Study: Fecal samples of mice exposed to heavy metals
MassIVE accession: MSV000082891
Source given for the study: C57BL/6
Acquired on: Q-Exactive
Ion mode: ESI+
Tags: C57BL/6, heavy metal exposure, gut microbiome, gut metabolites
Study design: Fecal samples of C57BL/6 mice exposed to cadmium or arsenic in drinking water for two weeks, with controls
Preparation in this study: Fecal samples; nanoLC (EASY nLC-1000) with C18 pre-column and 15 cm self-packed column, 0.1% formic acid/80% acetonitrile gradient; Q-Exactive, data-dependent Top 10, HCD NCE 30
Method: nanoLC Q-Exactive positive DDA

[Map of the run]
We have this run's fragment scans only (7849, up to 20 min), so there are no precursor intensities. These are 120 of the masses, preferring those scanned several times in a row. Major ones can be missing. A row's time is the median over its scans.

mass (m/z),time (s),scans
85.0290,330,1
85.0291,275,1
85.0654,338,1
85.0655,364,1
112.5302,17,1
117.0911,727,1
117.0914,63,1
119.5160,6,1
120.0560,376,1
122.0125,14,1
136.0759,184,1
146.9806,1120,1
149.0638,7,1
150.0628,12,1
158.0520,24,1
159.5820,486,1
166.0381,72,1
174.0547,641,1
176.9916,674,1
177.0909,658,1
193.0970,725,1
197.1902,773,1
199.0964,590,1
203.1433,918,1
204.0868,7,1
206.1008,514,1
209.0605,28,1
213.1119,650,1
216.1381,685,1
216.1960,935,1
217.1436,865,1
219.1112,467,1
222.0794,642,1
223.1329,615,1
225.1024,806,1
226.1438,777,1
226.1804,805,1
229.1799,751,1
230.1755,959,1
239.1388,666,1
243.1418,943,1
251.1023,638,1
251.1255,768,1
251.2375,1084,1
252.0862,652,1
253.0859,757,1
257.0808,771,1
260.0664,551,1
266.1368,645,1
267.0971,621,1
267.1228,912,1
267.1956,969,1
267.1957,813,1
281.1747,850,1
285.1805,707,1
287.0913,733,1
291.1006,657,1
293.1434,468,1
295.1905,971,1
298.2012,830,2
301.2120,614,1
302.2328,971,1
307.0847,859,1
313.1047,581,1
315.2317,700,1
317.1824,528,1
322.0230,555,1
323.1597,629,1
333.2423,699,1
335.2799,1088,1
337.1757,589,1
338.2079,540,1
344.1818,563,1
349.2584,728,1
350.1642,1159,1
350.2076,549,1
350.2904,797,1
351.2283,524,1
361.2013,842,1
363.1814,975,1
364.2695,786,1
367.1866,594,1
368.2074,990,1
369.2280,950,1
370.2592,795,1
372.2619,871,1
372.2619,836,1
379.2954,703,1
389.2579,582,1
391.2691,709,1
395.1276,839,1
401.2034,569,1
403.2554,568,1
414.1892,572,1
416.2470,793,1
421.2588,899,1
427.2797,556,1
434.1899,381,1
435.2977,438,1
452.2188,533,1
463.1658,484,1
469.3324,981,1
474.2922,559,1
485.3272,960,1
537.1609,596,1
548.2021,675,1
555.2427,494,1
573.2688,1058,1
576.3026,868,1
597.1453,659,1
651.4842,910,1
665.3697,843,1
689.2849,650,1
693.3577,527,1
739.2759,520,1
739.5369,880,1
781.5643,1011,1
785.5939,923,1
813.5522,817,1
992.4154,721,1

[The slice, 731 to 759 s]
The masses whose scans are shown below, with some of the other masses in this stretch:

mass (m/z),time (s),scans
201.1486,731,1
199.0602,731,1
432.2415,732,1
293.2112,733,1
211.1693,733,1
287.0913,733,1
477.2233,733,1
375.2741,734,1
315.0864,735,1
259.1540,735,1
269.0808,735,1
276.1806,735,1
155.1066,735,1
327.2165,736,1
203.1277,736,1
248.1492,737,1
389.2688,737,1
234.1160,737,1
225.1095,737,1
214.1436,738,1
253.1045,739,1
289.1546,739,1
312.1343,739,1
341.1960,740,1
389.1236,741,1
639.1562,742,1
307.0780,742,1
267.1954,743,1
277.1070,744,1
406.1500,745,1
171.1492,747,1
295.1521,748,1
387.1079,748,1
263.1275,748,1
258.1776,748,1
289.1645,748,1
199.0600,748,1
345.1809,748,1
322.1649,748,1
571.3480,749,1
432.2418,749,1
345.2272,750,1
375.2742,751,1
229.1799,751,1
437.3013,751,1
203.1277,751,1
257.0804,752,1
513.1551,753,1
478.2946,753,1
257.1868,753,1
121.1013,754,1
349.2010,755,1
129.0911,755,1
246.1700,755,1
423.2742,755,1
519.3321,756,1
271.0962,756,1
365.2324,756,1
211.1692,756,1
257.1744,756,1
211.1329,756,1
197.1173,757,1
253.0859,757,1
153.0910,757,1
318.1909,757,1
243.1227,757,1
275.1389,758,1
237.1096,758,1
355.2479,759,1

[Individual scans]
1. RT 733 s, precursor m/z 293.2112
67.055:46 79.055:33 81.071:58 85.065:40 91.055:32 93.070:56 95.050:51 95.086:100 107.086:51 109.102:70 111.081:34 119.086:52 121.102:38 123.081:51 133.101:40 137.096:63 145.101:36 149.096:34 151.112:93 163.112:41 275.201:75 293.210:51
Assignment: Formula only (level 4): ion C18H29O3+; adduct uncertain.
Peaks: 293.210 = C18H29O3+ precursor | 275.201 = C18H27O2+ (H2O lost) | 163.112 = C11H15O+ (C7H14O2 lost) | 151.112 = C10H15O+ (C8H14O2 lost) | 149.096 = C10H13O+ (C8H16O2 lost) | 145.101 = C11H13+ (C7H16O3 lost) | 137.096 = C9H13O+ (C9H16O2 lost) | 133.101 = C10H13+ (C8H16O3 lost) | 123.081 = C8H11O+ (C10H18O2 lost) | 121.102 = C9H13+ (C9H16O3 lost) | 119.086 = C9H11+ (C9H18O3 lost) | 111.081 = C7H11O+ (C11H18O2 lost) | 109.102 = C8H13+ (C10H16O3 lost) | 107.086 = C8H11+ (C10H18O3 lost) | 95.086 = C7H11+ (C11H18O3 lost) | 95.050 = C6H7O+ (C12H22O2 lost) | 93.070 = C7H9+ | 91.055 = C7H7+ | 85.065 = C5H9O+ | 81.071 = C6H9+ | 79.055 = C6H7+ | 67.055 = C5H7+

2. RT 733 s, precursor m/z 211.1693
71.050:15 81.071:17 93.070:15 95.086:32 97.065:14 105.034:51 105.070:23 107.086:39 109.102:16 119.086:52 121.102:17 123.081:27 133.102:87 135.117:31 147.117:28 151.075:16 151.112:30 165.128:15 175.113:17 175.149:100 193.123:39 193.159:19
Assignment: Ion C13H23O2+, likely [M+H]+ of C13H22O2; structure open. Estimated probability 0.93.
Peaks: 193.159 = C13H21O+ (H2O lost) | 175.149 = C13H19+ (2 H2O lost) | 165.128 = C11H17O+ (C2H6O lost) | 151.112 = C10H15O+ (C3H8O lost) | 147.117 = C11H15+ | 135.117 = C10H15+ (C3H8O2 lost) | 133.102 = C10H13+ | 123.081 = C8H11O+ (C5H12O lost) | 121.102 = C9H13+ (C4H10O2 lost) | 109.102 = C8H13+ (C5H10O2 lost) | 107.086 = C8H11+ (C5H12O2 lost) | 105.070 = C8H9+ | 97.065 = C6H9O+ (C7H14O lost) | 95.086 = C7H11+ (C6H12O2 lost) | 93.070 = C7H9+ (C6H14O2 lost) | 81.071 = C6H9+ (C7H14O2 lost) | 71.050 = C4H7O+ (C9H16O lost)

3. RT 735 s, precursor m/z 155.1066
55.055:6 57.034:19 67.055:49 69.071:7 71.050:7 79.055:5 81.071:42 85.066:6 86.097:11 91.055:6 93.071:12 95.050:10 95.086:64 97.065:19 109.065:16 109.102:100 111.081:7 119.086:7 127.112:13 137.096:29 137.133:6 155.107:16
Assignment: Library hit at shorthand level: FA 9:2 | C9H14O2 | [M+H]+. Belongs to fatty acid.
Peaks: 155.107 = C9H15O2+ precursor | 137.096 = C9H13O+ (H2O lost) | 119.086 = C9H11+ (2 H2O lost) | 111.081 = C7H11O+ (C2H4O lost) | 109.102 = C8H13+ (CH2O2 lost) | 109.065 = C7H9O+ (C2H6O lost) | 97.065 = C6H9O+ (C3H6O lost) | 95.086 = C7H11+ (C2H4O2 lost) | 95.050 = C6H7O+ (C3H8O lost) | 93.071 = C7H9+ (C2H6O2 lost) | 91.055 = C7H7+ | 85.066 = C5H9O+ (C4H6O lost) | 81.071 = C6H9+ (C3H6O2 lost) | 79.055 = C6H7+ (C3H8O2 lost) | 71.050 = C4H7O+ (C5H8O lost) | 69.071 = C5H9+ (C4H6O2 lost) | 67.055 = C5H7+ (C4H8O2 lost) | 57.034 = C3H5O+ (C6H10O lost) | 55.055 = C4H7+ (C5H8O2 lost)

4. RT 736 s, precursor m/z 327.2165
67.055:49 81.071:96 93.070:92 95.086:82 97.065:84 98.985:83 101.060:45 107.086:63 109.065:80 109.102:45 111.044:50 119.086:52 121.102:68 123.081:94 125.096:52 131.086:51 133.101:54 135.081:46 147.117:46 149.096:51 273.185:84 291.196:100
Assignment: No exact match. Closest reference: FA 18:2;O3 ([M+H-H2O]+ 311.2217), shifted by +15.9949 (+O). Ion formula C18H31O5+. The link is tentative.
Peaks: 291.196 = C18H27O3+ (2 H2O lost) | 273.185 = C18H25O2+ (3 H2O lost) | 149.096 = C10H13O+ (C8H18O4 lost) | 147.117 = C11H15+ (C7H16O5 lost) | 135.081 = C9H11O+ (C9H20O4 lost) | 133.101 = C10H13+ (C8H18O5 lost) | 131.086 = C10H11+ | 125.096 = C8H13O+ | 123.081 = C8H11O+ | 121.102 = C9H13+ | 119.086 = C9H11+ | 111.044 = C6H7O2+ | 109.102 = C8H13+ | 109.065 = C7H9O+ | 107.086 = C8H11+ | 97.065 = C6H9O+ | 95.086 = C7H11+ | 93.070 = C7H9+ | 81.071 = C6H9+ | 67.055 = C5H7+

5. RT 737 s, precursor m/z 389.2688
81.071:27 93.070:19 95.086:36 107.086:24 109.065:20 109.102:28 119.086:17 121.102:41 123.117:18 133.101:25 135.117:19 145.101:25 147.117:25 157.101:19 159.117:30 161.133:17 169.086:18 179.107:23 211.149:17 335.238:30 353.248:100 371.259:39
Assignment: Level 3: related to the [M+H]+ ion of 9-acetyl-17-hydroxy-10,14-dimethyl-20-oxahexacyclo[11.9.0.0<2,10>.0<4,9>.0<14, 19>.0<19,21>]docosane, CC(=O)C12CCCCC1CC1C3CC4OC45CC(O)CCC5(C)C3CCC12C, with +O -CH2 (+1.9793 Da). Ion C24H37O4+, neutral C24H36O4. The link is tentative.
Peaks: 371.259 = C24H35O3+ (H2O lost) | 353.248 = C24H33O2+ (2 H2O lost) | 335.238 = C24H31O+ (3 H2O lost) | 211.149 = C16H19+ (C8H18O4 lost) | 179.107 = C11H15O2+ | 161.133 = C12H17+ | 159.117 = C12H15+ | 157.101 = C12H13+ | 147.117 = C11H15+ | 145.101 = C11H13+ | 135.117 = C10H15+ | 133.101 = C10H13+ | 121.102 = C9H13+ | 119.086 = C9H11+ | 109.102 = C8H13+ | 109.065 = C7H9O+ | 107.086 = C8H11+ | 95.086 = C7H11+ | 93.070 = C7H9+ | 81.071 = C6H9+

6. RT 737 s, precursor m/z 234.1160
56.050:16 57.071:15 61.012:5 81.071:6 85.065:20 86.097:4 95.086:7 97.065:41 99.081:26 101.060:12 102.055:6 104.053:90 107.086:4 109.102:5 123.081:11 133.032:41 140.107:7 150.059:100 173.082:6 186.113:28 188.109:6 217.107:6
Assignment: Ion C10H20NO3S+, likely [M+H]+ of C10H19NO3S; structure open. Estimated probability 0.98.
Peaks: 186.113 = C9H16NO3+ (CH4S lost) | 150.059 = C5H12NO2S+ (C5H8O lost) | 140.107 = C8H14NO+ (C2H6O2S lost) | 133.032 = C5H9O2S+ (C5H11NO lost) | 123.081 = C8H11O+ | 109.102 = C8H13+ (C2H7NO3S lost) | 107.086 = C8H11+ | 104.053 = C4H10NS+ (C6H10O3 lost) | 102.055 = C4H8NO2+ (C6H12OS lost) | 101.060 = C5H9O2+ (C5H11NOS lost) | 99.081 = C6H11O+ (C4H9NO2S lost) | 97.065 = C6H9O+ (C4H11NO2S lost) | 95.086 = C7H11+ (C3H9NO3S lost) | 86.097 = C5H12N+ (C5H8O3S lost) | 85.065 = C5H9O+ (C5H11NO2S lost) | 81.071 = C6H9+ (C4H11NO3S lost) | 61.012 = C2H5S+ (C8H15NO3 lost) | 57.071 = C4H9+ (C6H11NO3S lost) | 56.050 = C3H6N+ (C7H14O3S lost)

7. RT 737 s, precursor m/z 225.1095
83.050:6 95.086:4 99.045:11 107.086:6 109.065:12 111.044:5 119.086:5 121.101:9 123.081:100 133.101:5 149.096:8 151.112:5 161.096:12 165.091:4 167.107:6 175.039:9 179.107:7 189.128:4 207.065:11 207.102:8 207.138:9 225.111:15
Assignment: Ion C10H18NaO4+, likely [M+Na]+ of C10H18O4; structure open. Another ion of the same compound would help confirm this. Estimated probability 0.92.
Peaks: 225.111 = C10H18NaO4+ precursor | 167.107 = C10H15O2+ | 151.112 = C10H15O+ | 149.096 = C10H13O+ | 133.101 = C10H13+ | 123.081 = C8H11O+ | 121.101 = C9H13+ | 119.086 = C9H11+ | 111.044 = C6H7O2+ | 109.065 = C7H9O+ | 107.086 = C8H11+ | 99.045 = C5H7O2+ (C5H11NaO2 lost) | 95.086 = C7H11+ (C3H7NaO4 lost) | 83.050 = C5H7O+ (C5H11NaO3 lost)

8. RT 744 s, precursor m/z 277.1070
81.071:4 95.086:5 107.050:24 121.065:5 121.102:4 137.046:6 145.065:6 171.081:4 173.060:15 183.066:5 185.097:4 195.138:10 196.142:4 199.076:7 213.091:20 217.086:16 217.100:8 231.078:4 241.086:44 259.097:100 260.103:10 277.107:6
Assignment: Ion C15H17O5+, likely [M+H]+ of C15H16O5; structure open. Estimated probability 0.93.
Peaks: 277.107 = C15H17O5+ precursor | 259.097 = C15H15O4+ (H2O lost) | 241.086 = C15H13O3+ (2 H2O lost) | 217.086 = C13H13O3+ (C2H4O2 lost) | 213.091 = C14H13O2+ (CH2O2 + H2O lost) | 199.076 = C13H11O2+ (C2H6O3 lost) | 183.066 = C9H11O4+ (C6H6O lost) | 173.060 = C11H9O2+ (C4H8O3 lost) | 171.081 = C12H11O+ (C3H6O4 lost) | 145.065 = C10H9O+ (C5H8O4 lost) | 121.102 = C9H13+ (C6H4O5 lost) | 121.065 = C8H9O+ (C7H8O4 lost) | 107.050 = C7H7O+ (C8H10O4 lost) | 95.086 = C7H11+ (C8H6O5 lost) | 81.071 = C6H9+ (C9H8O5 lost)

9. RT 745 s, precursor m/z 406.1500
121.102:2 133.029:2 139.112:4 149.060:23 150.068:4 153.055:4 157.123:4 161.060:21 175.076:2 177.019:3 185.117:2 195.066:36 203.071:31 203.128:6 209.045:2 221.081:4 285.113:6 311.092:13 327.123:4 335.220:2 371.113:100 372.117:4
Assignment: Ion C20H24NO8+, likely [M+NH4]+ of C20H20O8; structure open. Estimated probability 0.98.
Peaks: 371.113 = C20H19O7+ (H2O + NH3 lost) | 311.092 = C18H15O5+ | 285.113 = C17H17O4+ (C3H7NO4 lost) | 203.128 = C10H19O4+ | 203.071 = C12H11O3+ | 195.066 = C10H11O4+ | 161.060 = C10H9O2+ | 149.060 = C9H9O2+ | 139.112 = C9H15O+

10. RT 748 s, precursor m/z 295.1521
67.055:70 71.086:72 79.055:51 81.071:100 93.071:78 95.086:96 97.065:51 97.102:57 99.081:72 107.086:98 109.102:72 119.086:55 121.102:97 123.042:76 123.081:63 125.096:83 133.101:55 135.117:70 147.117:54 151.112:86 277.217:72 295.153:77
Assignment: Composition C14H24NaO5+; not identified further. Another ion of the same compound would help confirm this. Estimated probability 0.95.
Peaks: 295.153 = C14H24NaO5+ precursor | 151.112 = C10H15O+ (C4H9NaO4 lost) | 147.117 = C11H15+ | 135.117 = C10H15+ (C4H9NaO5 lost) | 133.101 = C10H13+ | 125.096 = C8H13O+ (C6H11NaO4 lost) | 123.081 = C8H11O+ (C6H13NaO4 lost) | 123.042 = C5H8NaO2+ (C9H16O3 lost) | 121.102 = C9H13+ (C5H11NaO5 lost) | 119.086 = C9H11+ | 109.102 = C8H13+ (C6H11NaO5 lost) | 107.086 = C8H11+ (C6H13NaO5 lost) | 99.081 = C6H11O+ (C8H13NaO4 lost) | 97.102 = C7H13+ (C7H11NaO5 lost) | 97.065 = C6H9O+ (C8H15NaO4 lost) | 95.086 = C7H11+ | 93.071 = C7H9+ | 81.071 = C6H9+ | 79.055 = C6H7+ | 71.086 = C5H11+ | 67.055 = C5H7+

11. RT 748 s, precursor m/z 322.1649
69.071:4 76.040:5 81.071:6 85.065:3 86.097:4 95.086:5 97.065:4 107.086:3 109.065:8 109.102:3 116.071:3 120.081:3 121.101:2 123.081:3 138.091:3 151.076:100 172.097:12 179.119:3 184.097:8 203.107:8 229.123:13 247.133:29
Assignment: Ion C17H24NO5+, likely [M+H]+ of C17H23NO5; structure open. Estimated probability 0.96. Likely class: Carboxylic acids and derivatives.
Peaks: 247.133 = C15H19O3+ (C2H5NO2 lost) | 229.123 = C15H17O2+ (C2H7NO3 lost) | 203.107 = C13H15O2+ (C4H9NO3 lost) | 184.097 = C9H14NO3+ (C8H10O2 lost) | 172.097 = C8H14NO3+ (C9H10O2 lost) | 151.076 = C9H11O2+ (C8H13NO3 lost) | 109.065 = C7H9O+ | 95.086 = C7H11+ | 86.097 = C5H12N+ | 81.071 = C6H9+ | 76.040 = C2H6NO2+
Ranked candidates for C17H23NO5 [M+H]+: 22% Cc1c(O)cc2c(c1C)OC(C)(CCC(=O)NCC(=O)O)CC2 (in silico) | 78% none of these

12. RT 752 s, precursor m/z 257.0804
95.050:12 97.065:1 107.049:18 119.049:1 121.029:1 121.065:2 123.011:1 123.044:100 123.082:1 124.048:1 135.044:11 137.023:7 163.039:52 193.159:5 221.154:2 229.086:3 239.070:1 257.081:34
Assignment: [M+H]+ of Dihydrodaidzein (C15H12O4); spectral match. O=C1c2ccc(O)cc2OCC1c1ccc(O)cc1. Class: Phenylpropanoids and polyketides / Isoflavonoids.
Peaks: 257.081 = C15H13O4+ precursor | 239.070 = C15H11O3+ (H2O lost) | 229.086 = C14H13O3+ (CO lost) | 163.039 = C9H7O3+ (C6H6O lost) | 137.023 = C7H5O3+ (C8H8O lost) | 135.044 = C8H7O2+ (C7H6O2 lost) | 123.044 = C7H7O2+ (C8H6O2 lost) | 121.065 = C8H9O+ (C7H4O3 lost) | 121.029 = C7H5O2+ (C8H8O2 lost) | 107.049 = C7H7O+ (C8H6O3 lost) | 95.050 = C6H7O+ (C9H6O3 lost)

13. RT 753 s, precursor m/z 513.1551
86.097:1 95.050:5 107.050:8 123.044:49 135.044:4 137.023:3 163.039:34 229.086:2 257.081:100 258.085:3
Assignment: Elutes with scan 12, and together they fit one molecule, C15H12O4, as [M+H]+ there and [2M+H]+ here. That would make the ion C30H25O8+.
Peaks: 257.081 = C15H13O4+ | 163.039 = C9H7O3+ | 135.044 = C8H7O2+ | 123.044 = C7H7O2+ | 107.050 = C7H7O+ | 95.050 = C6H7O+

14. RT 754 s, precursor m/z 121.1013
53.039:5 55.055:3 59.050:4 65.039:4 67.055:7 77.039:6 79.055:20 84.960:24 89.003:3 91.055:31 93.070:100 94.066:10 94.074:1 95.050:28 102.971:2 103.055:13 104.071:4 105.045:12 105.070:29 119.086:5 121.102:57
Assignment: Composition C9H13+; not identified further. Estimated probability 1.00.
Peaks: 121.102 = C9H13+ precursor | 105.070 = C8H9+ (CH4 lost) | 93.070 = C7H9+ (C2H4 lost) | 91.055 = C7H7+ (C2H6 lost) | 79.055 = C6H7+ (C3H6 lost) | 77.039 = C6H5+ (C3H8 lost) | 67.055 = C5H7+ (C4H6 lost) | 53.039 = C4H5+ (C5H8 lost)
Ranked candidates for C9H14O [M+H-H2O]+: 6% 2-methylocta-3,5,7-trien-2-ol, C=CC=CC=CC(C)(C)O | 6% nona-3,5,7-trien-2-ol, CC=CC=CC=CC(C)O | 4% 2,6-dimethylhept-5-en-3-yn-2-ol, CC(C)=CC#CC(C)(C)O | 84% none of these

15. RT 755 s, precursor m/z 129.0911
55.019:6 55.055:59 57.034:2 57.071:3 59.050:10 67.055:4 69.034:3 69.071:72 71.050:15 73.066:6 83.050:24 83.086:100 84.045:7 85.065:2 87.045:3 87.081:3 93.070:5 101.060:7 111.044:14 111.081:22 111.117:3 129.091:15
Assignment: Ion C7H13O2+, likely [M+H]+ of C7H12O2; structure open. Estimated probability 0.90.
Peaks: 129.091 = C7H13O2+ precursor | 111.081 = C7H11O+ (H2O lost) | 101.060 = C5H9O2+ (C2H4 lost) | 93.070 = C7H9+ (2 H2O lost) | 83.086 = C6H11+ (CH2O2 lost) | 83.050 = C5H7O+ (C2H6O lost) | 73.066 = C4H9O+ (C3H4O lost) | 71.050 = C4H7O+ (C3H6O lost) | 69.071 = C5H9+ (C2H4O2 lost) | 67.055 = C5H7+ (C2H6O2 lost) | 59.050 = C3H7O+ (C4H6O lost) | 55.055 = C4H7+ (C3H6O2 lost) | 55.019 = C3H3O+ (C4H10O lost)

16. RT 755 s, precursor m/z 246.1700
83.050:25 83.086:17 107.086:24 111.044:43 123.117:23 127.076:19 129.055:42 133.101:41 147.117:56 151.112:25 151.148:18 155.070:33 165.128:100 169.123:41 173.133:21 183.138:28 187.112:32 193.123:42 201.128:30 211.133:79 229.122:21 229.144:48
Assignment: Composition C12H24NO4+; not identified further. Estimated probability 1.00.
Peaks: 229.144 = C12H21O4+ (NH3 lost) | 211.133 = C12H19O3+ (H2O + NH3 lost) | 193.123 = C12H17O2+ (2 H2O + NH3 lost) | 183.138 = C11H19O2+ (CH5NO2 lost) | 169.123 = C10H17O2+ (C2H7NO2 lost) | 165.128 = C11H17O+ | 151.148 = C11H19+ (CH5NO4 lost) | 151.112 = C10H15O+ | 147.117 = C11H15+ | 133.101 = C10H13+ | 129.055 = C6H9O3+ (C6H15NO lost) | 127.076 = C7H11O2+ (C5H13NO2 lost) | 123.117 = C9H15+ (C3H9NO4 lost) | 111.044 = C6H7O2+ | 107.086 = C8H11+ | 83.086 = C6H11+ (C6H13NO4 lost) | 83.050 = C5H7O+ (C7H17NO3 lost)

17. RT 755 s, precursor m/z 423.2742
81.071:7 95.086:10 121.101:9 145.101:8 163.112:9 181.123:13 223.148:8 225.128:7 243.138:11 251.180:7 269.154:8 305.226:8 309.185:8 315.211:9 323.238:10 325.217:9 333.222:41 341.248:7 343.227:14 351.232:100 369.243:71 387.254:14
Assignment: Level 3: related to the [M+H]+ ion of 3a-7,12-diketo-cholanic-acid, CC(CCC(=O)O)C1CCC2C3C(=O)CC4CC(O)CCC4(C)C3CC(=O)C12C, with +H2O (+18.0106 Da). Ion formula C24H39O6+. Suggests water added: a hydrated form, or a less dehydrated ion of the same compound. The link is tentative.
Peaks: 387.254 = C24H35O4+ (2 H2O lost) | 369.243 = C24H33O3+ (3 H2O lost) | 351.232 = C24H31O2+ | 341.248 = C23H33O2+ | 333.222 = C24H29O+ | 323.238 = C23H31O+ | 309.185 = C21H25O2+ | 305.226 = C23H29+ | 225.128 = C16H17O+ | 223.148 = C17H19+ | 181.123 = C11H17O2+ | 163.112 = C11H15O+ | 145.101 = C11H13+ | 121.101 = C9H13+ | 95.086 = C7H11+

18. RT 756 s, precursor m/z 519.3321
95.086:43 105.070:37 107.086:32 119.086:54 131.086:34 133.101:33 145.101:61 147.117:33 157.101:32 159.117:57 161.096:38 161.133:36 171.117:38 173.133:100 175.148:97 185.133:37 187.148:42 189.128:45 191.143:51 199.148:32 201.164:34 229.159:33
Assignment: Ion C30H47O7+, likely [M+H]+ of C30H46O7; structure open. Estimated probability 0.91.
Peaks: 229.159 = C16H21O+ | 201.164 = C15H21+ | 199.148 = C15H19+ | 191.143 = C13H19O+ | 189.128 = C13H17O+ | 187.148 = C14H19+ | 185.133 = C14H17+ | 175.148 = C13H19+ | 173.133 = C13H17+ | 171.117 = C13H15+ | 161.133 = C12H17+ | 161.096 = C11H13O+ | 159.117 = C12H15+ | 157.101 = C12H13+ | 147.117 = C11H15+ | 145.101 = C11H13+ | 133.101 = C10H13+ | 131.086 = C10H11+ | 119.086 = C9H11+ | 107.086 = C8H11+ | 105.070 = C8H9+ | 95.086 = C7H11+

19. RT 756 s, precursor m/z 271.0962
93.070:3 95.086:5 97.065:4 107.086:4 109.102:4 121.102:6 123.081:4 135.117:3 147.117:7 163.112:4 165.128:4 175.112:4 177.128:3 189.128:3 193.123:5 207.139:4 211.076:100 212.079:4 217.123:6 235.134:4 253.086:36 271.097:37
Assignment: Ion formula probably C16H15O4+. Estimated probability 0.77.
Peaks: 271.097 = C16H15O4+ precursor | 253.086 = C16H13O3+ (H2O lost) | 211.076 = C14H11O2+ (C2H4O2 lost)

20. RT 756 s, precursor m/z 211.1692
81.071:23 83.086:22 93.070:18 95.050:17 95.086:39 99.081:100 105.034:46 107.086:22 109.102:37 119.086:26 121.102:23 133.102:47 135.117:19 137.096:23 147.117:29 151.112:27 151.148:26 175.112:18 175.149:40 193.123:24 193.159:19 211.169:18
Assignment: Composition C13H23O2+; not identified further. Estimated probability 0.99.
Peaks: 211.169 = C13H23O2+ precursor | 193.159 = C13H21O+ (H2O lost) | 175.149 = C13H19+ (2 H2O lost) | 151.148 = C11H19+ (C2H4O2 lost) | 151.112 = C10H15O+ (C3H8O lost) | 147.117 = C11H15+ | 137.096 = C9H13O+ (C4H10O lost) | 135.117 = C10H15+ (C3H8O2 lost) | 133.102 = C10H13+ | 121.102 = C9H13+ (C4H10O2 lost) | 109.102 = C8H13+ (C5H10O2 lost) | 107.086 = C8H11+ (C5H12O2 lost) | 99.081 = C6H11O+ (C7H12O lost) | 95.086 = C7H11+ (C6H12O2 lost) | 95.050 = C6H7O+ (C7H16O lost) | 93.070 = C7H9+ (C6H14O2 lost) | 83.086 = C6H11+ (C7H12O2 lost) | 81.071 = C6H9+ (C7H14O2 lost)

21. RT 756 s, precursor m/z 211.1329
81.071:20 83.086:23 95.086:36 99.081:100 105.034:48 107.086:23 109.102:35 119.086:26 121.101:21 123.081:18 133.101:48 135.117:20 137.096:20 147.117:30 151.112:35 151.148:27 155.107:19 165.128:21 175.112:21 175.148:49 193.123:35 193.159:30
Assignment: Composition C12H19O3+; not identified further. Estimated probability 1.00.
Peaks: 193.123 = C12H17O2+ (H2O lost) | 175.112 = C12H15O+ (2 H2O lost) | 165.128 = C11H17O+ (CH2O2 lost) | 155.107 = C9H15O2+ (C3H4O lost) | 151.112 = C10H15O+ (C2H4O2 lost) | 147.117 = C11H15+ (CH2O2 + H2O lost) | 137.096 = C9H13O+ (C3H6O2 lost) | 135.117 = C10H15+ (C2H4O3 lost) | 133.101 = C10H13+ (C2H6O3 lost) | 123.081 = C8H11O+ (C4H8O2 lost) | 121.101 = C9H13+ (C3H6O3 lost) | 119.086 = C9H11+ (C3H8O3 lost) | 109.102 = C8H13+ (C4H6O3 lost) | 107.086 = C8H11+ (C4H8O3 lost) | 105.034 = C7H5O+ | 99.081 = C6H11O+ (C6H8O2 lost) | 95.086 = C7H11+ (C5H8O3 lost) | 83.086 = C6H11+ (C6H8O3 lost) | 81.071 = C6H9+ (C6H10O3 lost)

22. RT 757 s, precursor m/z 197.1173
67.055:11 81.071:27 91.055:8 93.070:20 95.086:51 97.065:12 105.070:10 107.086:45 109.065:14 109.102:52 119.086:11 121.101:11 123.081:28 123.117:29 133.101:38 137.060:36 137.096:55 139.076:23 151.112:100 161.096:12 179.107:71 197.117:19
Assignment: Ion C11H17O3+, likely [M+H]+ of C11H16O3; structure open. Estimated probability 0.76.
Peaks: 197.117 = C11H17O3+ precursor | 179.107 = C11H15O2+ (H2O lost) | 161.096 = C11H13O+ (2 H2O lost) | 151.112 = C10H15O+ (CH2O2 lost) | 139.076 = C8H11O2+ (C3H6O lost) | 137.096 = C9H13O+ (C2H4O2 lost) | 137.060 = C8H9O2+ (C3H8O lost) | 133.101 = C10H13+ (CH2O2 + H2O lost) | 123.117 = C9H15+ (C2H2O3 lost) | 123.081 = C8H11O+ (C3H6O2 lost) | 121.101 = C9H13+ (C2H4O3 lost) | 119.086 = C9H11+ (C2H6O3 lost) | 109.102 = C8H13+ (C3H4O3 lost) | 109.065 = C7H9O+ (C4H8O2 lost) | 107.086 = C8H11+ (C3H6O3 lost) | 105.070 = C8H9+ (C3H8O3 lost) | 97.065 = C6H9O+ (C5H8O2 lost) | 95.086 = C7H11+ (C4H6O3 lost) | 93.070 = C7H9+ (C4H8O3 lost) | 91.055 = C7H7+ (C4H10O3 lost) | 81.071 = C6H9+ (C5H8O3 lost) | 67.055 = C5H7+ (C6H10O3 lost)
Ranked candidates for C11H16O3 [M+H]+: 24% Loliolide, CC1(C)CC(O)CC2(C)OC(=O)C=C12 | 76% none of these

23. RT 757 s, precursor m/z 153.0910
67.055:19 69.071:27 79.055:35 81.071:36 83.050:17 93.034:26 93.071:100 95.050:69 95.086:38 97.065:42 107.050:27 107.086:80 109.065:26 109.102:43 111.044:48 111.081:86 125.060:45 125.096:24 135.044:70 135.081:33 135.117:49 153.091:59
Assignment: Composition C9H13O2+; not identified further. Estimated probability 1.00.
Peaks: 153.091 = C9H13O2+ precursor | 135.081 = C9H11O+ (H2O lost) | 125.096 = C8H13O+ (CO lost) | 125.060 = C7H9O2+ (C2H4 lost) | 111.081 = C7H11O+ (C2H2O lost) | 111.044 = C6H7O2+ (C3H6 lost) | 109.102 = C8H13+ (CO2 lost) | 109.065 = C7H9O+ (C2H4O lost) | 107.086 = C8H11+ (CH2O2 lost) | 107.050 = C7H7O+ (C2H6O lost) | 97.065 = C6H9O+ (C3H4O lost) | 95.086 = C7H11+ (C2H2O2 lost) | 95.050 = C6H7O+ (C3H6O lost) | 93.071 = C7H9+ (C2H4O2 lost) | 93.034 = C6H5O+ (C3H8O lost) | 83.050 = C5H7O+ (C4H6O lost) | 81.071 = C6H9+ (C3H4O2 lost) | 79.055 = C6H7+ (C3H6O2 lost) | 69.071 = C5H9+ (C4H4O2 lost) | 67.055 = C5H7+ (C4H6O2 lost)

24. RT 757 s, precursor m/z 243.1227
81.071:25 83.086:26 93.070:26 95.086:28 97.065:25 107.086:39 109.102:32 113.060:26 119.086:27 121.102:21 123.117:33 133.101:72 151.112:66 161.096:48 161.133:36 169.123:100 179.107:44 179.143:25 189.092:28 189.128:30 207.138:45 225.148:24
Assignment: Ion C12H19O5+, likely [M+H]+ of C12H18O5; structure open. Estimated probability 0.75.
Peaks: 189.092 = C12H13O2+ (3 H2O lost) | 179.107 = C11H15O2+ (CH2O2 + H2O lost) | 169.123 = C10H17O2+ (C2H2O3 lost) | 161.096 = C11H13O+ | 151.112 = C10H15O+ (C2H4O4 lost) | 133.101 = C10H13+ (C2H6O5 lost) | 123.117 = C9H15+ (C3H4O5 lost) | 121.102 = C9H13+ (C3H6O5 lost) | 119.086 = C9H11+ (C3H8O5 lost) | 113.060 = C6H9O2+ (C6H10O3 lost) | 109.102 = C8H13+ (C4H6O5 lost) | 107.086 = C8H11+ (C4H8O5 lost) | 97.065 = C6H9O+ (C6H10O4 lost) | 95.086 = C7H11+ (C5H8O5 lost) | 93.070 = C7H9+ (C5H10O5 lost) | 83.086 = C6H11+ (C6H8O5 lost) | 81.071 = C6H9+ (C6H10O5 lost)

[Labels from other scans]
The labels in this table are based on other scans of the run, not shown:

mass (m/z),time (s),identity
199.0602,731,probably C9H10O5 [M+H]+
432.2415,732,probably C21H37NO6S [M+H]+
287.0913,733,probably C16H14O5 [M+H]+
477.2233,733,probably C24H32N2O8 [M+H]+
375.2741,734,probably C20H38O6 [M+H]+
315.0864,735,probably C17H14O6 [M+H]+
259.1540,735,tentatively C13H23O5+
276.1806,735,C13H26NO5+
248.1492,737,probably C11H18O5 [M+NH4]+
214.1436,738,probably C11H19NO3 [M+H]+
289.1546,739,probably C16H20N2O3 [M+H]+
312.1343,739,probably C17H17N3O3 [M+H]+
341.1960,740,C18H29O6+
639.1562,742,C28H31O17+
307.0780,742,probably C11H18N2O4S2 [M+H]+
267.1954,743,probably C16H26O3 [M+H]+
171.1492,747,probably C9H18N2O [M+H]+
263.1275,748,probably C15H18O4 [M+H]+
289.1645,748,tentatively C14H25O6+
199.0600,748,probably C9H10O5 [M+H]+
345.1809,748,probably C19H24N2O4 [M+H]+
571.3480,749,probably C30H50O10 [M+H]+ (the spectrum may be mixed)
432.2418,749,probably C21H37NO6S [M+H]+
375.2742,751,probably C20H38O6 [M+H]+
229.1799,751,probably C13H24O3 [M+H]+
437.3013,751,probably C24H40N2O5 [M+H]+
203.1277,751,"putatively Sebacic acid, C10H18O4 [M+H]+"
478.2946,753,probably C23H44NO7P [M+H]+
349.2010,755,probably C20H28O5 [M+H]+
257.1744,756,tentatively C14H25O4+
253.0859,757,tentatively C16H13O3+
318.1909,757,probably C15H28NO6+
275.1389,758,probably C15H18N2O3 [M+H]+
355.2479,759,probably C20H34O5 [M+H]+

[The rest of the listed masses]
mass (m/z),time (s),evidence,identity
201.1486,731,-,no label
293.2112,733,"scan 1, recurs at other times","C18H29O3+ (perhaps background, or a peak's tail)"
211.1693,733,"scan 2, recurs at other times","probably C13H22O2 [M+H]+ (perhaps background, or a peak's tail)"
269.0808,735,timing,probably [M+H-H2O]+ of the molecule that gives 287.0913 (C16H14O5)
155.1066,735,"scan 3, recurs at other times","putatively FA 9:2, C9H14O2 [M+H]+ (perhaps background, or a peak's tail)"
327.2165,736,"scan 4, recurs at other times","C18H31O5+ (perhaps background, or a peak's tail)"
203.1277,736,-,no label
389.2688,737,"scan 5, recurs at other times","probably C24H36O4 [M+H]+ (perhaps background, or a peak's tail)"
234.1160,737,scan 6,probably C10H19NO3S [M+H]+
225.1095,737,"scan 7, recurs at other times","probably C10H18O4 [M+Na]+ (perhaps background, or a peak's tail)"
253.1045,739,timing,probably [M+Na]+ of the molecule that gives 248.1492 (C11H18O5)
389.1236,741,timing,probably [M+H]+ of the molecule that gives 406.1500 (C20H20O8)
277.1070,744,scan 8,probably C15H16O5 [M+H]+
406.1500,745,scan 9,probably C20H20O8 [M+NH4]+
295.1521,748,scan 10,probably C14H24NaO5+
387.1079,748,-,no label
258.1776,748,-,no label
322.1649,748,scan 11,probably C17H23NO5 [M+H]+
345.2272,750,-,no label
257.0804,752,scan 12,"putatively Dihydrodaidzein, C15H12O4 [M+H]+"
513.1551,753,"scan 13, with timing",probably [2M+H]+ of the molecule that gives 257.0804 (putatively Dihydrodaidzein)
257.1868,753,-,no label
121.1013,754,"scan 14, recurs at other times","C9H13+ (perhaps background, or a peak's tail)"
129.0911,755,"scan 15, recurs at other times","probably C7H12O2 [M+H]+ (perhaps background, or a peak's tail)"
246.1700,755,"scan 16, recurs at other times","C12H24NO4+ (perhaps background, or a peak's tail)"
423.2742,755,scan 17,C24H39O6+
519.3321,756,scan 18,probably C30H46O7 [M+H]+
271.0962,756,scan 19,tentatively C16H15O4+
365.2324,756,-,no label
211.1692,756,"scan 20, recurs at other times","C13H23O2+ (perhaps background, or a peak's tail)"
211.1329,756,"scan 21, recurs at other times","C12H19O3+ (perhaps background, or a peak's tail)"
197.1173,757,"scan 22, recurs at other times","probably C11H16O3 [M+H]+ (perhaps background, or a peak's tail)"
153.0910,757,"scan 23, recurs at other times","C9H13O2+ (perhaps background, or a peak's tail)"
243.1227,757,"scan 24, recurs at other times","probably C12H18O5 [M+H]+ (perhaps background, or a peak's tail)"
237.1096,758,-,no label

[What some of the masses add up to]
- At 733 s, 2 masses probably come from one molecule, C16H14O5: 287.0913 [M+H]+ and 269.0808 [M+H-H2O]+.
- At 737 s, 2 masses probably come from one molecule, C11H18O5: 248.1492 [M+NH4]+ and 253.1045 [M+Na]+.
- At 745 s, 2 masses probably come from one molecule, C20H20O8: 406.1500 [M+NH4]+ and 389.1236 [M+H]+.
- At 752 s, 2 masses probably come from one molecule, putatively Dihydrodaidzein (C15H12O4): 257.0804 [M+H]+ and 513.1551 [2M+H]+.